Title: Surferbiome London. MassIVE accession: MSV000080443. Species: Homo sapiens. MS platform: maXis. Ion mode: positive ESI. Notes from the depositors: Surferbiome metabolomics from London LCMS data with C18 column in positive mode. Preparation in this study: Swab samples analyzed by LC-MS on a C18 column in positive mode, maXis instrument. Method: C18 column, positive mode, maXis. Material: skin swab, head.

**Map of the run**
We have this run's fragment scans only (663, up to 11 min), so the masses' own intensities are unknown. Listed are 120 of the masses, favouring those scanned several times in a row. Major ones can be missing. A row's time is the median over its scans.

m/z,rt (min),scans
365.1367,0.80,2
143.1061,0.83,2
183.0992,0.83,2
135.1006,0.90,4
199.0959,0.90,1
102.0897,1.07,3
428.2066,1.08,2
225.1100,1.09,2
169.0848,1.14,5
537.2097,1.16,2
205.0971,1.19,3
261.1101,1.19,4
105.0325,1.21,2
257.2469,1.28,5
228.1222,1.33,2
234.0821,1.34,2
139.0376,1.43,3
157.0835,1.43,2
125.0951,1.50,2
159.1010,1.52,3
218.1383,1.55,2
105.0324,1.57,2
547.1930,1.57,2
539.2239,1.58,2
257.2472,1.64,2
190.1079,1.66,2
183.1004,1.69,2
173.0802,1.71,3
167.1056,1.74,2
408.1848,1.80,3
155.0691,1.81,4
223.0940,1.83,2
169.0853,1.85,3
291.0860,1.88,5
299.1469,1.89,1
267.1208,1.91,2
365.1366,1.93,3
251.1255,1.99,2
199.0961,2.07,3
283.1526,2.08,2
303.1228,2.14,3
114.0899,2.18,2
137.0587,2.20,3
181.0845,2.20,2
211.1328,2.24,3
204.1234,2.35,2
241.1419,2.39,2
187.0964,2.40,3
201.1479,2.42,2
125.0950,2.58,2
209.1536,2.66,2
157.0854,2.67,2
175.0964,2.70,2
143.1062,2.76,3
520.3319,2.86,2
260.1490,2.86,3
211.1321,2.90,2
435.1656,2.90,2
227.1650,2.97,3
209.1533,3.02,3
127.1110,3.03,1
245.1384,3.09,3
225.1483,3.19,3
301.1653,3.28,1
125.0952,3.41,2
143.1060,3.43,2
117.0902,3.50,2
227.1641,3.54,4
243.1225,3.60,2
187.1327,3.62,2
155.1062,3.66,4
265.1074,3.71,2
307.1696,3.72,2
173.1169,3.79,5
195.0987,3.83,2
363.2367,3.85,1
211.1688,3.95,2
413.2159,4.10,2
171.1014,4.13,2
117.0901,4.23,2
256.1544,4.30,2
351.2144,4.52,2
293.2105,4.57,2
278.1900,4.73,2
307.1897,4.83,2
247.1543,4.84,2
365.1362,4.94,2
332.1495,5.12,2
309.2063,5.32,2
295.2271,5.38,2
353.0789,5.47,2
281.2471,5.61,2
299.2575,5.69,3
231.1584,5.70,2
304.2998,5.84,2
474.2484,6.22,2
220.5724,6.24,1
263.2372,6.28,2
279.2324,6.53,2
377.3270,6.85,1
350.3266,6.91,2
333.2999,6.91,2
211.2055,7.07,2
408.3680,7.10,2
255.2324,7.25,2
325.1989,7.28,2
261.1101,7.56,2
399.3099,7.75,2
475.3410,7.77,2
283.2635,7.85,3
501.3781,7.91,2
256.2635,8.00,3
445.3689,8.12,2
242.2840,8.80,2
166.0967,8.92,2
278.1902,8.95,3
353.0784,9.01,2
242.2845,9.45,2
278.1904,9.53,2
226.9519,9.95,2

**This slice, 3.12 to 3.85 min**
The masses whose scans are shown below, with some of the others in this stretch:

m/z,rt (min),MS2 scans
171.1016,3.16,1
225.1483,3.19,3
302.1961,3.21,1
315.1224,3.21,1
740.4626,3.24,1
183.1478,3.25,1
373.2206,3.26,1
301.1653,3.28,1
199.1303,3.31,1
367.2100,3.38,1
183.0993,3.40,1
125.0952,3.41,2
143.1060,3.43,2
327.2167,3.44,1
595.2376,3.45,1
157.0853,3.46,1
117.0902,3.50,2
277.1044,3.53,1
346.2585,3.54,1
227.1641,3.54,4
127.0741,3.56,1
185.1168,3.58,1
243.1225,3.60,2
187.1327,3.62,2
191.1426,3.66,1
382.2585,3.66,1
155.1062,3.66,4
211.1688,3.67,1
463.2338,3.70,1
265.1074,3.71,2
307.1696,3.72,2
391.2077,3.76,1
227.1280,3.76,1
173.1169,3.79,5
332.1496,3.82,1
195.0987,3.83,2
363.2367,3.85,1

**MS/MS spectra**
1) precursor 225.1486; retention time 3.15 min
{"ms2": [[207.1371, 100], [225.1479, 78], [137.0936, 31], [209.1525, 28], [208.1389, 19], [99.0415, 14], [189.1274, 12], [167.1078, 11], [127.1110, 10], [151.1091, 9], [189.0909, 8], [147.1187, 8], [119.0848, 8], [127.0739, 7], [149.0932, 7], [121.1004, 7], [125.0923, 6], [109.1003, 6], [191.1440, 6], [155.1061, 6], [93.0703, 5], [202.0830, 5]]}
Composition C13H21O3+; not identified further. This scan alone may not settle the call. (p = 0.95).
Peaks:
225.1479 = precursor
207.1371 = C13H19O2+ (H2O lost)
189.1274 = C13H17O+ (2 H2O lost)
155.1061 = C9H15O2+ (C4H6O lost)
127.1110 = C8H15O+ (C5H6O2 lost)
127.0739 = C7H11O2+ (C6H10O lost)
121.1004 = C9H13+ (C4H8O3 lost)
119.0848 = C9H11+ (C4H10O3 lost)
109.1003 = C8H13+ (C5H8O3 lost)
93.0703 = C7H9+ (C6H12O3 lost)

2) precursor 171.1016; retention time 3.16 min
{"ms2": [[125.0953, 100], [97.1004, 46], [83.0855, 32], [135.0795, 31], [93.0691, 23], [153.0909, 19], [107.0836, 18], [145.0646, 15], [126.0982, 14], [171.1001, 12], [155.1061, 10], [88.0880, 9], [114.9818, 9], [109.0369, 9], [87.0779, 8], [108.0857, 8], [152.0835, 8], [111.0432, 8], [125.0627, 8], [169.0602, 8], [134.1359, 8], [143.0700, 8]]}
Composition C9H15O3+; not identified further. (p = 1.00).
Peaks:
171.1001 = precursor
153.0909 = C9H13O2+ (H2O lost)
143.0700 = C7H11O3+ (C2H4 lost)
135.0795 = C9H11O+ (2 H2O lost)
125.0953 = C8H13O+ (CH2O2 lost)
111.0432 = C6H7O2+ (C3H8O lost)
97.1004 = C7H13+ (C2H2O3 lost)
93.0691 = C7H9+ (C2H6O3 lost)
83.0855 = C6H11+ (C3H4O3 lost)

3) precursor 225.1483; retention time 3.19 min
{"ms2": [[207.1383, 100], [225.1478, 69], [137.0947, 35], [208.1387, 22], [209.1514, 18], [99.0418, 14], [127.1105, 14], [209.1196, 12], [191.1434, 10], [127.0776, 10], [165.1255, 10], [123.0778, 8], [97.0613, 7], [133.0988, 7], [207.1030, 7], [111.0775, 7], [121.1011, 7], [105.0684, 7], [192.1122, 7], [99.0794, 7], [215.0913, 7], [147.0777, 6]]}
Composition C13H21O3+; not identified further. This scan alone may not settle the call. (p = 0.95).
Peaks:
225.1478 = precursor
207.1383 = C13H19O2+ (H2O lost)
137.0947 = C9H13O+ (C4H8O2 lost)
127.1105 = C8H15O+ (C5H6O2 lost)
121.1011 = C9H13+ (C4H8O3 lost)
99.0794 = C6H11O+ (C7H10O2 lost)

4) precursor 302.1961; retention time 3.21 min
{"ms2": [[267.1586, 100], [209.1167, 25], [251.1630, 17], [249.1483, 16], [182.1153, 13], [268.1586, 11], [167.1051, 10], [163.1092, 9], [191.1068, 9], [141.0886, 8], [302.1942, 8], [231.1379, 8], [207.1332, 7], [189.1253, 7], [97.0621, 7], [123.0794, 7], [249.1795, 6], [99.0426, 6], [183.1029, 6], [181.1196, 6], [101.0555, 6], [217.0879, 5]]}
Ion C15H28NO5+, likely [M+NH4]+ of C15H24O5; structure open. (p = 0.94).
Peaks:
267.1586 = C15H23O4+ (H2O + NH3 lost)
249.1483 = C15H21O3+ (2 H2O + NH3 lost)
231.1379 = C15H19O2+
209.1167 = C12H17O3+
191.1068 = C12H15O2+
167.1051 = C10H15O2+ (C5H13NO3 lost)
123.0794 = C8H11O+ (C7H17NO4 lost)

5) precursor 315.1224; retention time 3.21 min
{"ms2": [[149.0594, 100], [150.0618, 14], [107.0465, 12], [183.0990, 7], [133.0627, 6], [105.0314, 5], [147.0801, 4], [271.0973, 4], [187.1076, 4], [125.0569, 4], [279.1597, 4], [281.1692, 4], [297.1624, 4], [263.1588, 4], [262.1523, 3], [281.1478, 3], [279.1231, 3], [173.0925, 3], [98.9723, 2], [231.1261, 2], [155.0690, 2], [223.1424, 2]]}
Tentative composition C18H19O5+. (p = 0.80).
Peaks:
149.0594 = C9H9O2+ (C9H10O3 lost)
Structure candidates for C18H18O5 [M+H]+, most likely first:
13% Diethylene glycol dibenzoate, O=C(OCCOCCOC(=O)c1ccccc1)c1ccccc1
87% none of these

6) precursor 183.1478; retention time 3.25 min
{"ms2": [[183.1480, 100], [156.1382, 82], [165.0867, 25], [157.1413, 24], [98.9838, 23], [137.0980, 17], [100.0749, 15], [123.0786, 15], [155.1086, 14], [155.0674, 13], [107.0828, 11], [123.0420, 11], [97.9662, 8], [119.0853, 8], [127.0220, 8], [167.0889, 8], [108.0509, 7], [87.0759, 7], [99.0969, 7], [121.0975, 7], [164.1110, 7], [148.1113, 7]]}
Low-mass fragments fit 156.1382 C9H18NO+. No formula scored well. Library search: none.

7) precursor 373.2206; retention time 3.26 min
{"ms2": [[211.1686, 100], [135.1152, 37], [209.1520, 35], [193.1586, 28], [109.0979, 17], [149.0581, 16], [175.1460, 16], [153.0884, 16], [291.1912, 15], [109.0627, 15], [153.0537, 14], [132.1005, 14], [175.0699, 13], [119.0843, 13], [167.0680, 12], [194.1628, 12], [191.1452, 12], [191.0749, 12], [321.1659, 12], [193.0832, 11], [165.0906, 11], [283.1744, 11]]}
Composition C19H33O7+; not identified further. This scan alone may not settle the call.

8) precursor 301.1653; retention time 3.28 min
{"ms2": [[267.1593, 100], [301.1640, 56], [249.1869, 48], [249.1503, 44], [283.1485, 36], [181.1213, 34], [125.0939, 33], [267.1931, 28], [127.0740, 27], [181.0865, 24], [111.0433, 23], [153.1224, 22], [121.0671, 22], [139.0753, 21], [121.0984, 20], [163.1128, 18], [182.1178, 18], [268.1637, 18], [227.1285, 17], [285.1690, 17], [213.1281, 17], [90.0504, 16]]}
Tentative composition C15H25O6+.

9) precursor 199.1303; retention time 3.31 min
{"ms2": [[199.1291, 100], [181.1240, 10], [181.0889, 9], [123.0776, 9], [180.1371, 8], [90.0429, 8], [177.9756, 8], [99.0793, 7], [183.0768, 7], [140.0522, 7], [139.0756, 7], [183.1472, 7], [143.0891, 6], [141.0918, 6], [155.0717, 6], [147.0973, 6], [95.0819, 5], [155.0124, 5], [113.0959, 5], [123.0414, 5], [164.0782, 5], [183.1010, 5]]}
Low-mass fragments fit 139.0756 C8H11O2+. No formula scored well. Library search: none.

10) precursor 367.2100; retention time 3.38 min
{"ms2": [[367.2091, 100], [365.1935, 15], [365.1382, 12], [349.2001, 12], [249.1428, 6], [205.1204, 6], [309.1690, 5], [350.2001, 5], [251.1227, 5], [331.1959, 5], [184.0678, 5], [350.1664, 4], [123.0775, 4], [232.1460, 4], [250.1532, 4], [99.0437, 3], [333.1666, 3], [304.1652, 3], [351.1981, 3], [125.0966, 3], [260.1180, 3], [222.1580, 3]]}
Tentative composition C18H32NaO6+. This scan alone may not settle the call.

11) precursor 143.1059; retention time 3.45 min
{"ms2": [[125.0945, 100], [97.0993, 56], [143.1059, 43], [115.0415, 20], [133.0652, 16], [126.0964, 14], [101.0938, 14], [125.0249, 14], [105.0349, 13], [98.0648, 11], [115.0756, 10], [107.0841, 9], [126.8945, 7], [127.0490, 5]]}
Composition C8H15O2+; not identified further. This scan alone may not settle the call.

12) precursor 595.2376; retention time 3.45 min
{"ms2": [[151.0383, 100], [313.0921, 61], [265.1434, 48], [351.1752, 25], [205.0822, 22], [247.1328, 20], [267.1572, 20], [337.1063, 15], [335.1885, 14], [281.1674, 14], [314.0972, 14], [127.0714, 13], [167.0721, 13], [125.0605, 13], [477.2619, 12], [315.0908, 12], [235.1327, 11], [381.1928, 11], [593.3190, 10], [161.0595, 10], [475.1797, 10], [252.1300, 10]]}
Tentative composition C29H39O13+. (p = 0.81).
Peaks:
475.1797 = C21H31O12+ (C8H8O lost)
315.0908 = C10H19O11+
313.0921 = C14H17O8+
267.1572 = C15H23O4+
265.1434 = C15H21O4+
247.1328 = C15H19O3+
235.1327 = C14H19O3+
161.0595 = C10H9O2+
151.0383 = C8H7O3+
Structure candidates for C29H38O13 [M+H]+, most likely first:
20% COc1cc(C(=O)OCC2OC(OC3CC4(C)COC(C)(C3)C4(O)C=CC(C)=CC(=O)O)C(O)C(O)C2O)ccc1O
80% none of these

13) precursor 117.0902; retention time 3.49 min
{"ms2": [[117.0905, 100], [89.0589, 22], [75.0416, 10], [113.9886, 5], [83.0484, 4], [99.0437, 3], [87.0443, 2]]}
Ion C6H13O2+, likely [M+H]+ of C6H12O2; structure open. (p = 0.96). Class: Fatty Acyls.
Peaks:
117.0905 = precursor
89.0589 = C4H9O2+ (C2H4 lost)
87.0443 = C4H7O2+ (C2H6 lost)
83.0484 = C5H7O+
Structure candidates for C6H12O2 [M+H]+, most likely first:
37% hexanoate, CCCCCC(=O)O
7% 4-Methylvaleric acid, CC(C)CCC(=O)O
4% 2-Methylvaleric Acid, CCCC(C)C(=O)O
3% 2,2-dimethylbutyric acid, CCC(C)(C)C(=O)O
3% 2-ethylbutyric acid, CCC(CC)C(=O)O
46% none of these

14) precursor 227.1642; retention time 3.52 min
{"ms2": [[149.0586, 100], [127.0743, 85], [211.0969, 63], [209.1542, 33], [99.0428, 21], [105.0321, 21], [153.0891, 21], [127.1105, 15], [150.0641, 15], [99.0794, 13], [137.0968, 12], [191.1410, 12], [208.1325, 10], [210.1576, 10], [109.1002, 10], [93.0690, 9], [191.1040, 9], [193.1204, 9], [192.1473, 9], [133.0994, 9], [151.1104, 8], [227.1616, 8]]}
Composition C13H23O3+; not identified further. Another ion of the same compound would help confirm this.

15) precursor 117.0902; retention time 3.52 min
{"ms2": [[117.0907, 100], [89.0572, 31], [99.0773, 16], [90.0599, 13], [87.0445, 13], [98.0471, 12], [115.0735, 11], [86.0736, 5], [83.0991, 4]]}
Neutral losses: C2H4 to 89.0572. Low-mass fragments fit 87.0445 C4H7O2+. No formula scored well. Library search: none.

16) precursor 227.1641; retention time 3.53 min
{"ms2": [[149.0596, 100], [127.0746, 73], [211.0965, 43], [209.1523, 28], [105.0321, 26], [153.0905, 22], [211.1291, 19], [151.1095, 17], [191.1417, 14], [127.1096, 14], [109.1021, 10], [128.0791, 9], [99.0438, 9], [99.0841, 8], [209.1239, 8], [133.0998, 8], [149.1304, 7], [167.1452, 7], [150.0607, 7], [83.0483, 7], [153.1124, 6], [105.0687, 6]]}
Ion C13H23O3+, likely [M+H]+ of C13H22O3; structure open. Much of the strong signal is not assigned to this ion.

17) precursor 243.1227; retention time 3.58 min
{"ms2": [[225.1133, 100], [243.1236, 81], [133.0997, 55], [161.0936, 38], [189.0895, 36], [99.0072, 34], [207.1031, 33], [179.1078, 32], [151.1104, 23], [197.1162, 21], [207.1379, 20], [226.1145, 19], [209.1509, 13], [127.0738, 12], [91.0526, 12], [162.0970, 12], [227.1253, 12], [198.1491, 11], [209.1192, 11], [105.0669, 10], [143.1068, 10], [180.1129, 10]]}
Neutral losses: CH2O2 to 197.1162, 3 H2O to 189.0895. Low-mass fragments fit 143.1068 C8H15O2+, 99.0072 C4H3O3+. No formula scored well. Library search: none.

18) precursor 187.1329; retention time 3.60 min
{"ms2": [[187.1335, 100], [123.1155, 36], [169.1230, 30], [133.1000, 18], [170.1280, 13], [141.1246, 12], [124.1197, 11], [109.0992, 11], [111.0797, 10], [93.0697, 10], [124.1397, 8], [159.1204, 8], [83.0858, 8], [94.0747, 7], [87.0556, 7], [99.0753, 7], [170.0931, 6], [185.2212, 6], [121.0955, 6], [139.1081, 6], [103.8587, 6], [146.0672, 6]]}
Ion C10H19O3+, likely [M+H]+ of C10H18O3; structure open.

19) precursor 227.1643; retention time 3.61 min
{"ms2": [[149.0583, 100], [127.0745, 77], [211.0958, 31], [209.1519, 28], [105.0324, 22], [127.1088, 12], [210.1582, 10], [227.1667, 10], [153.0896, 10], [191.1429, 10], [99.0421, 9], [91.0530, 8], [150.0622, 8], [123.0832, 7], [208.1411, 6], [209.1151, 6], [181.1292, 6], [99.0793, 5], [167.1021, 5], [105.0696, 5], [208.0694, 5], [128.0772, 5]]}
Ion C13H23O3+, likely [M+H]+ of C13H22O3; structure open. Much of the strong signal is not assigned to this ion.

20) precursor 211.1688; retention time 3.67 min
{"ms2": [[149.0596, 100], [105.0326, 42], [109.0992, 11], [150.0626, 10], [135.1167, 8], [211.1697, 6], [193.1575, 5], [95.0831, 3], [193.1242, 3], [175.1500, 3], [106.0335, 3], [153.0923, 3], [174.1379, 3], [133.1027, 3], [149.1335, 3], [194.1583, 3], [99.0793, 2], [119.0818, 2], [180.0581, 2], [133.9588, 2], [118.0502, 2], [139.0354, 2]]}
Composition C13H23O2+; not identified further. This scan alone may not settle the call. Much of the strong signal is not assigned to this ion.

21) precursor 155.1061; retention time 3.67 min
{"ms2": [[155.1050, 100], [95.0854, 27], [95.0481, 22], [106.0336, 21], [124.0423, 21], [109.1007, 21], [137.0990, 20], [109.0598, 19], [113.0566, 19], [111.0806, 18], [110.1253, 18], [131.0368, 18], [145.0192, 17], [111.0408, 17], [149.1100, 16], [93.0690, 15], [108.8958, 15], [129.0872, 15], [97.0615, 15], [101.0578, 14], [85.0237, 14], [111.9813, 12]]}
Tentative composition C9H15O2+.

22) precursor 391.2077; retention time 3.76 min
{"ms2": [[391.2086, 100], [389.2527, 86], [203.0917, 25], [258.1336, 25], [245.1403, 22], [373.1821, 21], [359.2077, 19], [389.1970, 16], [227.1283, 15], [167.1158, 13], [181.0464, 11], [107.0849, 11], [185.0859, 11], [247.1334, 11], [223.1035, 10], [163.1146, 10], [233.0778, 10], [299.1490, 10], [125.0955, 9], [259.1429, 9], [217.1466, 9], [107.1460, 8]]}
Low-mass fragments fit 107.0849 C8H11+. No formula scored well. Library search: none.

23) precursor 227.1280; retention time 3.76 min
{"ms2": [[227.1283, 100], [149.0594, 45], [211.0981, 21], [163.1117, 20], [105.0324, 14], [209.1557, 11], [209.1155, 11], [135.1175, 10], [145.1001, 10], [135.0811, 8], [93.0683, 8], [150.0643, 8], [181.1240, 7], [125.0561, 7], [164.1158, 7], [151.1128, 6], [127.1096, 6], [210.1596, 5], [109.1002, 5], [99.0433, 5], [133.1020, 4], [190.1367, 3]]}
Composition C12H19O4+; not identified further. (p = 0.98).
Peaks:
227.1283 = precursor
209.1155 = C12H17O3+ (H2O lost)
163.1117 = C11H15O+ (CH2O2 + H2O lost)
149.0594 = C9H9O2+
145.1001 = C11H13+
109.1002 = C8H13+ (C4H6O4 lost)
105.0324 = C7H5O+
99.0433 = C5H7O2+ (C7H12O2 lost)

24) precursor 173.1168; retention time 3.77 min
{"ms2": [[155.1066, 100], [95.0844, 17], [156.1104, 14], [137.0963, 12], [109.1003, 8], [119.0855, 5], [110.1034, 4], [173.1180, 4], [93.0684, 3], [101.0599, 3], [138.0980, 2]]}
Ion C9H17O3+, likely [M+H]+ of C9H16O3; structure open. (p = 0.97).
Peaks:
173.1180 = precursor
155.1066 = C9H15O2+ (H2O lost)
137.0963 = C9H13O+ (2 H2O lost)
119.0855 = C9H11+ (3 H2O lost)
109.1003 = C8H13+ (CH2O2 + H2O lost)
95.0844 = C7H11+ (C2H6O3 lost)
Structure candidates for C9H16O3 [M+H]+, most likely first:
20% 4-oxononanoic acid, CCCCCC(=O)CCC(=O)O
6% 6-(2-hydroxybutyl)oxan-2-one, CCC(O)CC1CCCC(=O)O1
74% none of these

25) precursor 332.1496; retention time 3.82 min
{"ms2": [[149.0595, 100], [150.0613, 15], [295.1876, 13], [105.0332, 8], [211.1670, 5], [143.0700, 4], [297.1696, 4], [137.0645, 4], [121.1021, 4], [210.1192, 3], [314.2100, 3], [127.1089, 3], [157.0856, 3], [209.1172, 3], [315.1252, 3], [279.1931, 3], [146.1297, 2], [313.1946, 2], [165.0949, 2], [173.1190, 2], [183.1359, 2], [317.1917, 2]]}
Composition C18H22NO5+; not identified further. (p = 0.93).
Peaks:
149.0595 = C9H9O2+ (C9H13NO3 lost)
105.0332 = C7H5O+

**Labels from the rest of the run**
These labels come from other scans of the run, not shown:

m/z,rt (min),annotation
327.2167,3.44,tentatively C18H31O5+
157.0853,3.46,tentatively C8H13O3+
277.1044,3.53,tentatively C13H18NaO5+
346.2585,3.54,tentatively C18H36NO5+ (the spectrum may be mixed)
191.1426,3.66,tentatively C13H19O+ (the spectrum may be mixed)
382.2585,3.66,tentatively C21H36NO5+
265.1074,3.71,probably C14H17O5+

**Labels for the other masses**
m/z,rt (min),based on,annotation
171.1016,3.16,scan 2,C9H15O3+
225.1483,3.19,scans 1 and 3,probably C13H21O3+
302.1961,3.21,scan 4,probably C15H24O5 [M+NH4]+
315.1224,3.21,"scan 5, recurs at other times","tentatively C18H19O5+ (perhaps background, or a peak's tail)"
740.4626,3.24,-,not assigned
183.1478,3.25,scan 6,not assigned
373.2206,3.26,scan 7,probably C19H33O7+
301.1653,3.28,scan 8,tentatively C15H25O6+
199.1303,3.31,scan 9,not assigned
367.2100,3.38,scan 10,tentatively C18H32NaO6+
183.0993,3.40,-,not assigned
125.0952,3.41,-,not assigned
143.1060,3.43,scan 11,probably C8H15O2+
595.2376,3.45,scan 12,tentatively C29H39O13+
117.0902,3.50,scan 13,probably C6H12O2 [M+H]+
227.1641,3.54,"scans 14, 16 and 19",probably C13H22O3 [M+H]+ (the spectrum may be mixed)
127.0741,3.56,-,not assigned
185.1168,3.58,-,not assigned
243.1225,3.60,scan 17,not assigned
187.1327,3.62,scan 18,probably C10H18O3 [M+H]+
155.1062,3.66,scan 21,tentatively C9H15O2+
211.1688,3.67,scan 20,probably C13H23O2+ (the spectrum may be mixed)
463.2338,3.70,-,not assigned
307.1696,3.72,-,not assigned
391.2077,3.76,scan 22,not assigned
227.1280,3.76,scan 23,C12H19O4+
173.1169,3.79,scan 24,probably C9H16O3 [M+H]+
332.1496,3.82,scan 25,C18H22NO5+
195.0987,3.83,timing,probably [M+Na]+ of the molecule that gives 173.1169 (C9H16O3)
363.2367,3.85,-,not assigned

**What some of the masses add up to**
- At 3.79 min, 2 masses probably come from one molecule, C9H16O3: 173.1169 [M+H]+ and 195.0987 [M+Na]+.